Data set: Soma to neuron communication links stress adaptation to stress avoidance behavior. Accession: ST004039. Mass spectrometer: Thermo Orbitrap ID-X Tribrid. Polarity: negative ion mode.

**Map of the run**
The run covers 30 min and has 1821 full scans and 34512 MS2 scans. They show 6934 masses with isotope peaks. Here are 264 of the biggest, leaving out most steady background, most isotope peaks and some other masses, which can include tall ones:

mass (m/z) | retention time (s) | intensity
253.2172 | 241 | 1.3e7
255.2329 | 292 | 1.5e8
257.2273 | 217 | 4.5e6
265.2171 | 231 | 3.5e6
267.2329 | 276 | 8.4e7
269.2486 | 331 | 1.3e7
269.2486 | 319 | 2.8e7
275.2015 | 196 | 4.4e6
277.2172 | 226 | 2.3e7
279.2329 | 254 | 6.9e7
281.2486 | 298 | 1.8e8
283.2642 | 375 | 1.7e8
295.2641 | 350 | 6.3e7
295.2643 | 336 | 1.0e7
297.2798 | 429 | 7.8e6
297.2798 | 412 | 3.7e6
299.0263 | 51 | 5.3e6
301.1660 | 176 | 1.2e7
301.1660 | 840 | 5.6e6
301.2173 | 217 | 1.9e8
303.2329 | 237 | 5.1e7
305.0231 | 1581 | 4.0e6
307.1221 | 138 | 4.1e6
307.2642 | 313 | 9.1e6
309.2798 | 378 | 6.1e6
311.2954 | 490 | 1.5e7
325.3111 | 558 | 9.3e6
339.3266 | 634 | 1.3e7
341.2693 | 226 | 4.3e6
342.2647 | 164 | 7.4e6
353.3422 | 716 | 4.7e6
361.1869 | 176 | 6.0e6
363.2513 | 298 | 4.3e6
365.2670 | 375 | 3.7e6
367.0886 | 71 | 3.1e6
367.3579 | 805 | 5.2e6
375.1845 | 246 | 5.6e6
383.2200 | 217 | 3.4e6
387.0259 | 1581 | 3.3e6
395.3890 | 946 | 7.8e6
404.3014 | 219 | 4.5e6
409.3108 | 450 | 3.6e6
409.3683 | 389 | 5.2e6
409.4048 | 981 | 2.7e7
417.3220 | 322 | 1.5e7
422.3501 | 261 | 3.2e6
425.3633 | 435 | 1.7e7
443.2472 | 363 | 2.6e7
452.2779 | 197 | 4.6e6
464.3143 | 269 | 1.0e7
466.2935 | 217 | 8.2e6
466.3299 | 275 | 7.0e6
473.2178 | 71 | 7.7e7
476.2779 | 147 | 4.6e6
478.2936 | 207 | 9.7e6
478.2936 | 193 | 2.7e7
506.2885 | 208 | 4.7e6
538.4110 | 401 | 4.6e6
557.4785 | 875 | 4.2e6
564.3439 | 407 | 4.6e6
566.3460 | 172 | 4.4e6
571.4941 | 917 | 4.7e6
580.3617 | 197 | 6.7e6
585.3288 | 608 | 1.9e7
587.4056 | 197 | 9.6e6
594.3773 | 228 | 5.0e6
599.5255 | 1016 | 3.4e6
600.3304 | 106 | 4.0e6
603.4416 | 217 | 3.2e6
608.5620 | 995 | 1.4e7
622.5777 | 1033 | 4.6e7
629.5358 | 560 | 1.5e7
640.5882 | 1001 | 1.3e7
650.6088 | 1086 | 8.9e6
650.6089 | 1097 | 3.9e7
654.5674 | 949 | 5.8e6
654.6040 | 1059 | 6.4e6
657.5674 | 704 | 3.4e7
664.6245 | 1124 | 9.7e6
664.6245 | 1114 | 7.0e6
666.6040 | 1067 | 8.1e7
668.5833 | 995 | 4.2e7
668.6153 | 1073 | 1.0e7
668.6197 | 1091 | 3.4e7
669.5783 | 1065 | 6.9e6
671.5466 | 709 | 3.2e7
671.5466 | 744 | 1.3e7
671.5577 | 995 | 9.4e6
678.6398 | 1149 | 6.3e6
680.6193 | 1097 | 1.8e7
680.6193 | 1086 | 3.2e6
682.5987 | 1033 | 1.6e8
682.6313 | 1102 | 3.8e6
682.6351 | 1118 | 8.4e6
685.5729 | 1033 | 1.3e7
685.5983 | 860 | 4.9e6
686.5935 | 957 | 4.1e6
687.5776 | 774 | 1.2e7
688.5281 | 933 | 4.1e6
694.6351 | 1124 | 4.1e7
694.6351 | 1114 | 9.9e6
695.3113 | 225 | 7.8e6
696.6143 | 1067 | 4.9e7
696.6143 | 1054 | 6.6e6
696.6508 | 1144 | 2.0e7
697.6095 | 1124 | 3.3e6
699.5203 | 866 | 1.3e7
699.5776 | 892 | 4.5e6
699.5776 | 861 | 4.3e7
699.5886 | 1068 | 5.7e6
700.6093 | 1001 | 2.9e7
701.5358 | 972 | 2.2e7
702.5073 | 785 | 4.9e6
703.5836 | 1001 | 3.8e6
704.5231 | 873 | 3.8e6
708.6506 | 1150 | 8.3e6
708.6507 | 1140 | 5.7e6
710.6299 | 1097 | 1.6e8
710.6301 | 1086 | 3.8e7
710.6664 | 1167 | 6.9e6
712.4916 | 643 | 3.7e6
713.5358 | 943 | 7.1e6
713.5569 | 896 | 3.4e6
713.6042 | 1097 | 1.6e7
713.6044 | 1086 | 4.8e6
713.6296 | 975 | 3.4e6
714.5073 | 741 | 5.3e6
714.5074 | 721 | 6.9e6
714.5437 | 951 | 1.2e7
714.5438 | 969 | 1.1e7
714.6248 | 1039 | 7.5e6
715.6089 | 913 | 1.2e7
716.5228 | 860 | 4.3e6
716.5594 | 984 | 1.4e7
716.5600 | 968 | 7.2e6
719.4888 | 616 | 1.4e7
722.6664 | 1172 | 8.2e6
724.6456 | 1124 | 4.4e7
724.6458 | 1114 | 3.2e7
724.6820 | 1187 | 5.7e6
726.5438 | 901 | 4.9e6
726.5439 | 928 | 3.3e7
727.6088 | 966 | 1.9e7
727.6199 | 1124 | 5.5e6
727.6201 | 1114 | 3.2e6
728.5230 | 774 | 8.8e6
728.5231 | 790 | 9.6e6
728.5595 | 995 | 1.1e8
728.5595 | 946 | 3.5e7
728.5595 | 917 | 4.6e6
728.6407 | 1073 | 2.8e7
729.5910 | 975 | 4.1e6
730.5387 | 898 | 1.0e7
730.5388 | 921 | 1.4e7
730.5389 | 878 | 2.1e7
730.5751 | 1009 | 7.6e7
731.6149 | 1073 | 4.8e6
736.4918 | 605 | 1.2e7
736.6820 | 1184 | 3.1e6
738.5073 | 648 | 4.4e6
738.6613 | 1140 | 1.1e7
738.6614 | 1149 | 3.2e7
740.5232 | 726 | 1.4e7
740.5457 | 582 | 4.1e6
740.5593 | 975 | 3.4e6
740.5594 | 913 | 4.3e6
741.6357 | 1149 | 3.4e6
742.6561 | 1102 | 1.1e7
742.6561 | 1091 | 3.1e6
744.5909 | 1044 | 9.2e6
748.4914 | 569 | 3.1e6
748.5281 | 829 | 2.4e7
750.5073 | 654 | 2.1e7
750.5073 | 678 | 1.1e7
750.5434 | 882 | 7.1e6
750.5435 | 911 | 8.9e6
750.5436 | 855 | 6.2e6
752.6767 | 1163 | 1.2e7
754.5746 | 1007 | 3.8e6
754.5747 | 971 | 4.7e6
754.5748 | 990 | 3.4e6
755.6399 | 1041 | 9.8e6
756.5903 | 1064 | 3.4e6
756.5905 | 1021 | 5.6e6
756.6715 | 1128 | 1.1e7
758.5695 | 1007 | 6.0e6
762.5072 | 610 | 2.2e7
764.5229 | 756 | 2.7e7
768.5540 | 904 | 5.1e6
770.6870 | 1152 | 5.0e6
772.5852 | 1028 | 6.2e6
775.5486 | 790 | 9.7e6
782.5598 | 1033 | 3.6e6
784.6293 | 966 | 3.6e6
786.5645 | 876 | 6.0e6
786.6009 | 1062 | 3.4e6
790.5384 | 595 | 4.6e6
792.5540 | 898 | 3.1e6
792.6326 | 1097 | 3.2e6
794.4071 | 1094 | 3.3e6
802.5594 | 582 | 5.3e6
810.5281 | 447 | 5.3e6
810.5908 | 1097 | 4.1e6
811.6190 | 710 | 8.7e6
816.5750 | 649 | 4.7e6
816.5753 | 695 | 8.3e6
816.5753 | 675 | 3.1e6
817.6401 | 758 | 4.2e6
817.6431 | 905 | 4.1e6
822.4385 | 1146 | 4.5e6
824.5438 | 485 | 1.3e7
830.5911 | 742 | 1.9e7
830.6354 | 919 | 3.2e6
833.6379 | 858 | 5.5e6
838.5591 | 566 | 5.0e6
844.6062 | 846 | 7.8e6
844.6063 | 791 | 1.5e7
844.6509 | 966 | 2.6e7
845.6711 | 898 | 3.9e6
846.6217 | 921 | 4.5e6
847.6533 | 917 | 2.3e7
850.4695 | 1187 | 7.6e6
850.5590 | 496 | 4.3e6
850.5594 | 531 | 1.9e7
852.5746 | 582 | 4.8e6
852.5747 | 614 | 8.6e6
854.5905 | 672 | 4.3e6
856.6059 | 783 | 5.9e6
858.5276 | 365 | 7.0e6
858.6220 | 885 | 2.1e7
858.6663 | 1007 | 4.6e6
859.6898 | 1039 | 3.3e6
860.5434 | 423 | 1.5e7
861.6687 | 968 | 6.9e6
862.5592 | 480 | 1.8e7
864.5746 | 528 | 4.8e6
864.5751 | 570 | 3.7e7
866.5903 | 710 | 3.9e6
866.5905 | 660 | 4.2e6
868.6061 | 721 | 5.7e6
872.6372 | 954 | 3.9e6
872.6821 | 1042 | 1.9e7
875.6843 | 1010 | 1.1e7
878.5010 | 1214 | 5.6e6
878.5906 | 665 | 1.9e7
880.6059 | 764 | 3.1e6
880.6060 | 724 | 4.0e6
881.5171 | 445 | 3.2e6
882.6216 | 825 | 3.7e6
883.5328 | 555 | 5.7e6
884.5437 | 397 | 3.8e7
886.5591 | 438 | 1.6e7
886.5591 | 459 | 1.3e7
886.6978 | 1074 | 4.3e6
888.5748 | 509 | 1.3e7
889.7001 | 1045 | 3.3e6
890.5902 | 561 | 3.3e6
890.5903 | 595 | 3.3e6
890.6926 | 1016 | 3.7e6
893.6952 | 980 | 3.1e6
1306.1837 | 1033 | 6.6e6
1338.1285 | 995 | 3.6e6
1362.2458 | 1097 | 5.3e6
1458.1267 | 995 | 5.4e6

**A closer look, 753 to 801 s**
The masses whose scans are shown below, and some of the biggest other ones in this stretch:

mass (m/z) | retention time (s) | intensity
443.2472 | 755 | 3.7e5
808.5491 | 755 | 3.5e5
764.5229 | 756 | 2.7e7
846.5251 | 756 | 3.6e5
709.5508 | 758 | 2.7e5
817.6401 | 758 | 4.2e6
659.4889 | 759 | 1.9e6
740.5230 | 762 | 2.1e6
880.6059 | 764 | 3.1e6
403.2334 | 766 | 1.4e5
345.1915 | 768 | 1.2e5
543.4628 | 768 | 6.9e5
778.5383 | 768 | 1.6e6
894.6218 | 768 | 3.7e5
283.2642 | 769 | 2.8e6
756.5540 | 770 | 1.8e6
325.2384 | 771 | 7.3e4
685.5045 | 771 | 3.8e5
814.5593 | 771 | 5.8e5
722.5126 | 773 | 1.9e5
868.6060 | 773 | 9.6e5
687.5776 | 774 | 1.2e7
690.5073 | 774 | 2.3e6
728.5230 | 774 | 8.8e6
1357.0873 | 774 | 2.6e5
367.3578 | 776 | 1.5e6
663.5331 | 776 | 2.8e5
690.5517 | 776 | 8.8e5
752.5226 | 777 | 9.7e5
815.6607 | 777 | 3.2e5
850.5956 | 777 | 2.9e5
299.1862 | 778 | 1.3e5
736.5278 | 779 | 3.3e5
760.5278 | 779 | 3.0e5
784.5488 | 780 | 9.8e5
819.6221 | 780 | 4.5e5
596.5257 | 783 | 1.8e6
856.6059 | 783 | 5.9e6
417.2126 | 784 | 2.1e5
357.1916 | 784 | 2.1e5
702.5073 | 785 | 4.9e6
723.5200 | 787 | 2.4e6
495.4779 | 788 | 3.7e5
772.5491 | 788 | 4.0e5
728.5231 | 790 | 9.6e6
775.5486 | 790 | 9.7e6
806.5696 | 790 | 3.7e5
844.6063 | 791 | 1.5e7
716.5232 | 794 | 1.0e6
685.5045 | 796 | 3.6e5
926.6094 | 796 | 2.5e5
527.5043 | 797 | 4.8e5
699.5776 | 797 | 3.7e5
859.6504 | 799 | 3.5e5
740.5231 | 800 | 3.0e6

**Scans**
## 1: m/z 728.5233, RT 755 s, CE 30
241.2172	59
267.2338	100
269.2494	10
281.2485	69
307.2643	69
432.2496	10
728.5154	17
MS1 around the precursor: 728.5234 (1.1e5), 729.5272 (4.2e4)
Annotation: Best ion formula, uncertain: C40H75NO8P-.

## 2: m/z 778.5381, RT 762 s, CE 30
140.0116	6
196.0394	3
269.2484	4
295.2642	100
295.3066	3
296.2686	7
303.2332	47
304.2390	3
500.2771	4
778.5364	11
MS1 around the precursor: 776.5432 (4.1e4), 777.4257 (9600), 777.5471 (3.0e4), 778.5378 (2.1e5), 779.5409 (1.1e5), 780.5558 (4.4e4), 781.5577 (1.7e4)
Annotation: phosphatidylethanolamine; PE 19:1_20:4; C44H78NO8P; [M-H]-.

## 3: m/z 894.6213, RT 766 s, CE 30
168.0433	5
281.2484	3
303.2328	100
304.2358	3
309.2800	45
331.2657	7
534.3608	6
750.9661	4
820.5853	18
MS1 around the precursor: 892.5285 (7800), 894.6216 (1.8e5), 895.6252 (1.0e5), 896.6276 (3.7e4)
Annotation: The fragments point to phosphatidylcholine: PC 20:1_20:4, C48H86NO8P, [M+CH3COO]-. Chain lengths come from the fragments; sn-positions and double-bond positions are open.

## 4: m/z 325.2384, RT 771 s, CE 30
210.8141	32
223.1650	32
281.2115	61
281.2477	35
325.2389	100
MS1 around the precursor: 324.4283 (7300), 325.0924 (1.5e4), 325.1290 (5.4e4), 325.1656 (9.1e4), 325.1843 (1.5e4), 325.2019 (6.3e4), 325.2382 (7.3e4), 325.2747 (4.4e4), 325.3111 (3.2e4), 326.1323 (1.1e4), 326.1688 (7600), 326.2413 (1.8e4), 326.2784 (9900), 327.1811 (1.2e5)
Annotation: The ion is C19H33O4-.

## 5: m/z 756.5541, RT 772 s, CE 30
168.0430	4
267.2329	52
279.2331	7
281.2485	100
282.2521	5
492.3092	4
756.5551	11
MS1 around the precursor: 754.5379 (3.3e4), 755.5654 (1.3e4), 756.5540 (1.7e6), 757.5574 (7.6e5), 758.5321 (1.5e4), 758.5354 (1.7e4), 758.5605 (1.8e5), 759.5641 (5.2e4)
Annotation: C42H79NO8P-; most likely C42H80NO8P as [M-H]-. No structure assigned. Class: Glycerophospholipids.

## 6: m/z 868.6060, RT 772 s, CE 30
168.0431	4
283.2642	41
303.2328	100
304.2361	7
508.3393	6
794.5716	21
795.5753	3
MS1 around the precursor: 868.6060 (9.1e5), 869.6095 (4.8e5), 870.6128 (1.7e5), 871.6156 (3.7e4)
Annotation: Lipid: PC 18:0_20:4 (C46H84NO8P, [M+CH3COO]-).

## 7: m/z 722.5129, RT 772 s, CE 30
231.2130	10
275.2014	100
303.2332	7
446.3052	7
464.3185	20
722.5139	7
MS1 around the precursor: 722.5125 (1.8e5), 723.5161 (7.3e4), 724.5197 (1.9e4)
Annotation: C41H73NO7P-; most likely C41H74NO7P as [M-H]-. No structure assigned. Class: Glycerophospholipids.

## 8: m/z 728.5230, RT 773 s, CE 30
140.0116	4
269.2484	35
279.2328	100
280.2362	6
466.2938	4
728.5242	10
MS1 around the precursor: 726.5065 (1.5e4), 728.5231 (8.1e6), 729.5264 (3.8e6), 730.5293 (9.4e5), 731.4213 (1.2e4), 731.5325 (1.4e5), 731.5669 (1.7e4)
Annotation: Lipid: PE 17:0_18:2 (C40H76NO8P, [M-H]-).

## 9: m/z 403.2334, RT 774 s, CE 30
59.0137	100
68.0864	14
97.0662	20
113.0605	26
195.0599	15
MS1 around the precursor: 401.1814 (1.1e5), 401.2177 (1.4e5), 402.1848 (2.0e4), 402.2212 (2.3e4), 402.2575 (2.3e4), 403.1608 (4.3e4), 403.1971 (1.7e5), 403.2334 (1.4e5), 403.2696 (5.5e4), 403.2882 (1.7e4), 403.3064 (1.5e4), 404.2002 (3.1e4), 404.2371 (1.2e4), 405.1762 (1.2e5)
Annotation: The ion is C20H35O8-.

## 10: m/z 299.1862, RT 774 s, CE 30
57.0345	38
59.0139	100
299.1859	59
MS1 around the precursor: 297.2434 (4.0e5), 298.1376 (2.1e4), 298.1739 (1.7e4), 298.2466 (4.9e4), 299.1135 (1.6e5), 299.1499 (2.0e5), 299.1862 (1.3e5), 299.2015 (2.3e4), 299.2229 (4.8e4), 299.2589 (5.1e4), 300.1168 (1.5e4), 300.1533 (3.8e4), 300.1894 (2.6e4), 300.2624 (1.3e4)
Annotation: The ion is C16H27O5-.

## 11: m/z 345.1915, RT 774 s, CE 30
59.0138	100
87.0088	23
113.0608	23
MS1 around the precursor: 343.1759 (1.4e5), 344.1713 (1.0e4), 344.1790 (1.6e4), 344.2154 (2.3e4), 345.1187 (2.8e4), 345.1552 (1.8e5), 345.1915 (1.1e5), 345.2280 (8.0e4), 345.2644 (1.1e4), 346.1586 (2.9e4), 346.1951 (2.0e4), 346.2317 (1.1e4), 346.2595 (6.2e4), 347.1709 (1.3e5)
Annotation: The ion is C17H29O7-.

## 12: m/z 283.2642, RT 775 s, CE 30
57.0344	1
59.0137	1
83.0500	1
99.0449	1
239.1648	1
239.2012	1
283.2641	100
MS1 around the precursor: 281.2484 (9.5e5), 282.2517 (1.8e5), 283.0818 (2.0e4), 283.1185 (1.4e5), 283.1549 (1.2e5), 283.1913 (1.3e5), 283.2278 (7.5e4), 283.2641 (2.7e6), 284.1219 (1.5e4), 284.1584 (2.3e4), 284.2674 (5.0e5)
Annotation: The ion is C18H35O2-. Class: Fatty Acyls. Possibly formed in the source.

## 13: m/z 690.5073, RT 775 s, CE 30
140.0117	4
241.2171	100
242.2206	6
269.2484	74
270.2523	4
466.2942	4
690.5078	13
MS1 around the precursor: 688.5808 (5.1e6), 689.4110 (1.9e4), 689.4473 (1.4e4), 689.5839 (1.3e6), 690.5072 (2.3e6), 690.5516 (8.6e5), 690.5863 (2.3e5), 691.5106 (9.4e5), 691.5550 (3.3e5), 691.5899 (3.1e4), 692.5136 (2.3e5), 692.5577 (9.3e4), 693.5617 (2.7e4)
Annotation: Fragments are those of a phosphatidylethanolamine. Mass fits PE 15:0_17:0, C37H74NO8P, as [M-H]-.

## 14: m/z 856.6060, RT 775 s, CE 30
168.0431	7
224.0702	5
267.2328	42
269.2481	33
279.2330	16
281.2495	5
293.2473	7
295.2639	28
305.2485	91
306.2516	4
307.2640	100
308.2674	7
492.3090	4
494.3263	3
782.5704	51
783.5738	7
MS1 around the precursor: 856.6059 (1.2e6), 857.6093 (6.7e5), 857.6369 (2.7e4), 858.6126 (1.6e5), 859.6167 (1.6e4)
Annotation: Level 3: PC 37:3 | C45H84NO8P | [M+CH3COO]-. Only the total of carbons and double bonds is known.

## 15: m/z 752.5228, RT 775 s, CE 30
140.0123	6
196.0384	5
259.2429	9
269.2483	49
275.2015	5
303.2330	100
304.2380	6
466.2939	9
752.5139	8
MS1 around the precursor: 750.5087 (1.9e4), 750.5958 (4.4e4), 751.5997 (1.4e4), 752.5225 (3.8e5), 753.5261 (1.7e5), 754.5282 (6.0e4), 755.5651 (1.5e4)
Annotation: phosphatidylethanolamine; PE 17:0_20:4; C42H76NO8P; [M-H]-.

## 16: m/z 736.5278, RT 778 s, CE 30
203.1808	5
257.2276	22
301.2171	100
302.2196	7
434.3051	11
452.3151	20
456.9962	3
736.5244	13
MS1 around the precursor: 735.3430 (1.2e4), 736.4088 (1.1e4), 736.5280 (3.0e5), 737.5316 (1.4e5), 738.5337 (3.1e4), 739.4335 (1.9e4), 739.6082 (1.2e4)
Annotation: Best ion formula, uncertain: C42H75NO7P-.

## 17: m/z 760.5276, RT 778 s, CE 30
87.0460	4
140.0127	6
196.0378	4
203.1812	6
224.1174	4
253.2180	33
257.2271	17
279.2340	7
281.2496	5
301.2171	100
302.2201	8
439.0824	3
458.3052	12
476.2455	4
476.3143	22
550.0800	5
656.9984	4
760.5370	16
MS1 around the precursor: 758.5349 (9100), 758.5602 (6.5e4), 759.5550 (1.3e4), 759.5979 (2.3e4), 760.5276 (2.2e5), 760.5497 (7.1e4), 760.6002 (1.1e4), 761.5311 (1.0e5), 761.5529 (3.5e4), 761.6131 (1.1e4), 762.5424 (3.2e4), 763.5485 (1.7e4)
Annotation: C44H75NO7P-; most likely C44H76NO7P as [M-H]-. No structure assigned. Class: Glycerophospholipids.

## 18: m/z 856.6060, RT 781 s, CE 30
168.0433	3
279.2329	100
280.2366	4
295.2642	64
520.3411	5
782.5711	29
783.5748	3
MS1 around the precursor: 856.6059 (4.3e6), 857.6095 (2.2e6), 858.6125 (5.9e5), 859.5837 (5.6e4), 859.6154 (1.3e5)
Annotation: PC 18:2_19:1, C45H84NO8P, [M+CH3COO]-; phosphatidylcholine by its class-specific fragments.

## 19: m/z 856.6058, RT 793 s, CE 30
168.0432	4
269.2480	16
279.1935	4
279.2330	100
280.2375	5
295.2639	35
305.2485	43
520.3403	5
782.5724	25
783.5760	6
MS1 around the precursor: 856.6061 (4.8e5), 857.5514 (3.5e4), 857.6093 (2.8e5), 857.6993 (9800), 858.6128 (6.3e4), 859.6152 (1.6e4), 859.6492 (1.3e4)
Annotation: Lipid: PC 37:3 (C45H84NO8P, [M+CH3COO]-).

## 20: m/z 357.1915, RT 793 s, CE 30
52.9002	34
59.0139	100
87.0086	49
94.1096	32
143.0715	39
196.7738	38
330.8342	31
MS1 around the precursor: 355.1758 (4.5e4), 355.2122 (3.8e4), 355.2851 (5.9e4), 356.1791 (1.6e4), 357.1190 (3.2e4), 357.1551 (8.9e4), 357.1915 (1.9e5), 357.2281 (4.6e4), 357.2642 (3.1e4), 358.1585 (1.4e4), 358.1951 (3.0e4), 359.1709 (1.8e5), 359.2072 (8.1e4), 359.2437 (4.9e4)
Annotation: The ion is C18H29O7-.

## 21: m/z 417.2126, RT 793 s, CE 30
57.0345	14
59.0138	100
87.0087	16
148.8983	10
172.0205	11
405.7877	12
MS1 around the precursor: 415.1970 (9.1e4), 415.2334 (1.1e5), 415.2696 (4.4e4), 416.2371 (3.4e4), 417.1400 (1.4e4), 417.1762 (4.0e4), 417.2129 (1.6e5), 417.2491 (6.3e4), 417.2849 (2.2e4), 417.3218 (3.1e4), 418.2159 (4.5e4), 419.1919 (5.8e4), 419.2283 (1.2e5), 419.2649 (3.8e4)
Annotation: The ion is C20H33O9-.

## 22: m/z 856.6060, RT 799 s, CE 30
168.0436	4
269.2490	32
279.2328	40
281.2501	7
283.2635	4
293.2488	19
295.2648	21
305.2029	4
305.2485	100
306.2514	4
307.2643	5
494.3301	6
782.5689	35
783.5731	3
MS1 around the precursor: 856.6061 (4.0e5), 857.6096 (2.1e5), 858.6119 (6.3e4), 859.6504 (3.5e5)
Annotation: Fragments are those of a phosphatidylcholine. Mass fits PC 37:3, C45H84NO8P, as [M+CH3COO]-.

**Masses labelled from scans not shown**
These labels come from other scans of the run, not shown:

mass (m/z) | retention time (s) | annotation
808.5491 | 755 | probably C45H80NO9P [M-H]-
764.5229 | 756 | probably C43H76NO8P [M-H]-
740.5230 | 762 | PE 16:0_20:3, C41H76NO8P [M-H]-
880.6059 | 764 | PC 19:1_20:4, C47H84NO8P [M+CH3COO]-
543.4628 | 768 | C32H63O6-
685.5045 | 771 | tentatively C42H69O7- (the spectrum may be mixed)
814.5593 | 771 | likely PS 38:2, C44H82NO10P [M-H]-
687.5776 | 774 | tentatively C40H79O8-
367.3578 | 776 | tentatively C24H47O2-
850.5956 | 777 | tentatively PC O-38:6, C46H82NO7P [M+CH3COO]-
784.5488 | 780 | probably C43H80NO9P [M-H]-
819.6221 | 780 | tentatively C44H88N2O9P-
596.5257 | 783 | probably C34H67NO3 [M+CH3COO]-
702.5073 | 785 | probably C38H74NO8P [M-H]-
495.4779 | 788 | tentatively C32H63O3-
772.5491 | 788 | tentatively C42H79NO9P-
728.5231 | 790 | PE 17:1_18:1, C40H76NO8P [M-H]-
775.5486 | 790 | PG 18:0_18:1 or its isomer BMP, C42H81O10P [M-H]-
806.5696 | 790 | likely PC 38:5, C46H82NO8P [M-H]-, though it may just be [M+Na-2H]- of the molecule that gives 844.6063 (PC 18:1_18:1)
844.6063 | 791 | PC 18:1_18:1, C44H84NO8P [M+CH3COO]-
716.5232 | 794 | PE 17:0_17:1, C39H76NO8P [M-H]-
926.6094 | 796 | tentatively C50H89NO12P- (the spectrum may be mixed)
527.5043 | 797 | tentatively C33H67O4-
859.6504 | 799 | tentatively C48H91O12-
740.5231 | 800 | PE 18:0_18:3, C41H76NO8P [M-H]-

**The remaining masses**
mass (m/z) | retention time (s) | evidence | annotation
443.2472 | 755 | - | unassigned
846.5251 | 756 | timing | probably [M-H+CH3COONa]- of the molecule that gives 764.5229 (C43H76NO8P)
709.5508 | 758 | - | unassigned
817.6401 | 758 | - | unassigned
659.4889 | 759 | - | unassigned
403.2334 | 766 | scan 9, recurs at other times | C20H35O8- (perhaps background, or a peak's tail)
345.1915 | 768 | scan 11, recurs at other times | C17H29O7- (perhaps background, or a peak's tail)
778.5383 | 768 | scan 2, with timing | PE 19:1_20:4, C44H78NO8P [M-H]-, though it may just be [M+Na-2H]- of the molecule that gives 756.5540 (C42H80NO8P)
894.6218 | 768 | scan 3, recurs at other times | PC 20:1_20:4, C48H86NO8P [M+CH3COO]- (perhaps background, or a peak's tail)
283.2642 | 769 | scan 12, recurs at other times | C18H35O2- (perhaps background, or a peak's tail)
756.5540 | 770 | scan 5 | probably C42H80NO8P [M-H]-
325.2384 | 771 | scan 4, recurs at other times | C19H33O4- (perhaps background, or a peak's tail)
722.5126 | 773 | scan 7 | probably C41H74NO7P [M-H]-
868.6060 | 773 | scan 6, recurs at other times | PC 18:0_20:4, C46H84NO8P [M+CH3COO]- (perhaps background, or a peak's tail)
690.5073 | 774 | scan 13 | PE 15:0_17:0, C37H74NO8P [M-H]-
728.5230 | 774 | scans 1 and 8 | PE 17:0_18:2, C40H76NO8P [M-H]-
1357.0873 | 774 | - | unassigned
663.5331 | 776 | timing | probably [M+Cl]- of the molecule that gives 687.5776 (tentatively C38H76O6)
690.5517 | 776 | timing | probably [M+NO3]- of the molecule that gives 687.5776 (tentatively C38H76O6)
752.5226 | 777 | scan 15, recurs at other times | PE 17:0_20:4, C42H76NO8P [M-H]- (perhaps background, or a peak's tail)
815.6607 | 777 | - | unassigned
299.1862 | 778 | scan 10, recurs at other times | C16H27O5- (perhaps background, or a peak's tail)
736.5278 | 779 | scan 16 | tentatively C42H75NO7P-
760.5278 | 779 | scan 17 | probably C44H76NO7P [M-H]-
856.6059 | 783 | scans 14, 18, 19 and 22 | PC 37:3, C45H84NO8P [M+CH3COO]-
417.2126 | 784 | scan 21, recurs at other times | C20H33O9- (perhaps background, or a peak's tail)
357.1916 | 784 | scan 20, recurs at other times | C18H29O7- (perhaps background, or a peak's tail)
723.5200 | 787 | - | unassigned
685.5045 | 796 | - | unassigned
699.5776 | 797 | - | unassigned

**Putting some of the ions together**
- At 756 s, 2 masses probably come from one molecule, C43H76NO8P: 764.5229 [M-H]- and 846.5251 [M-H+CH3COONa]-.
- At 774 s, 3 masses probably come from one molecule, C38H76O6: 687.5776 [M+CH3COO]-, 663.5331 [M+Cl]- and 690.5517 [M+NO3]-.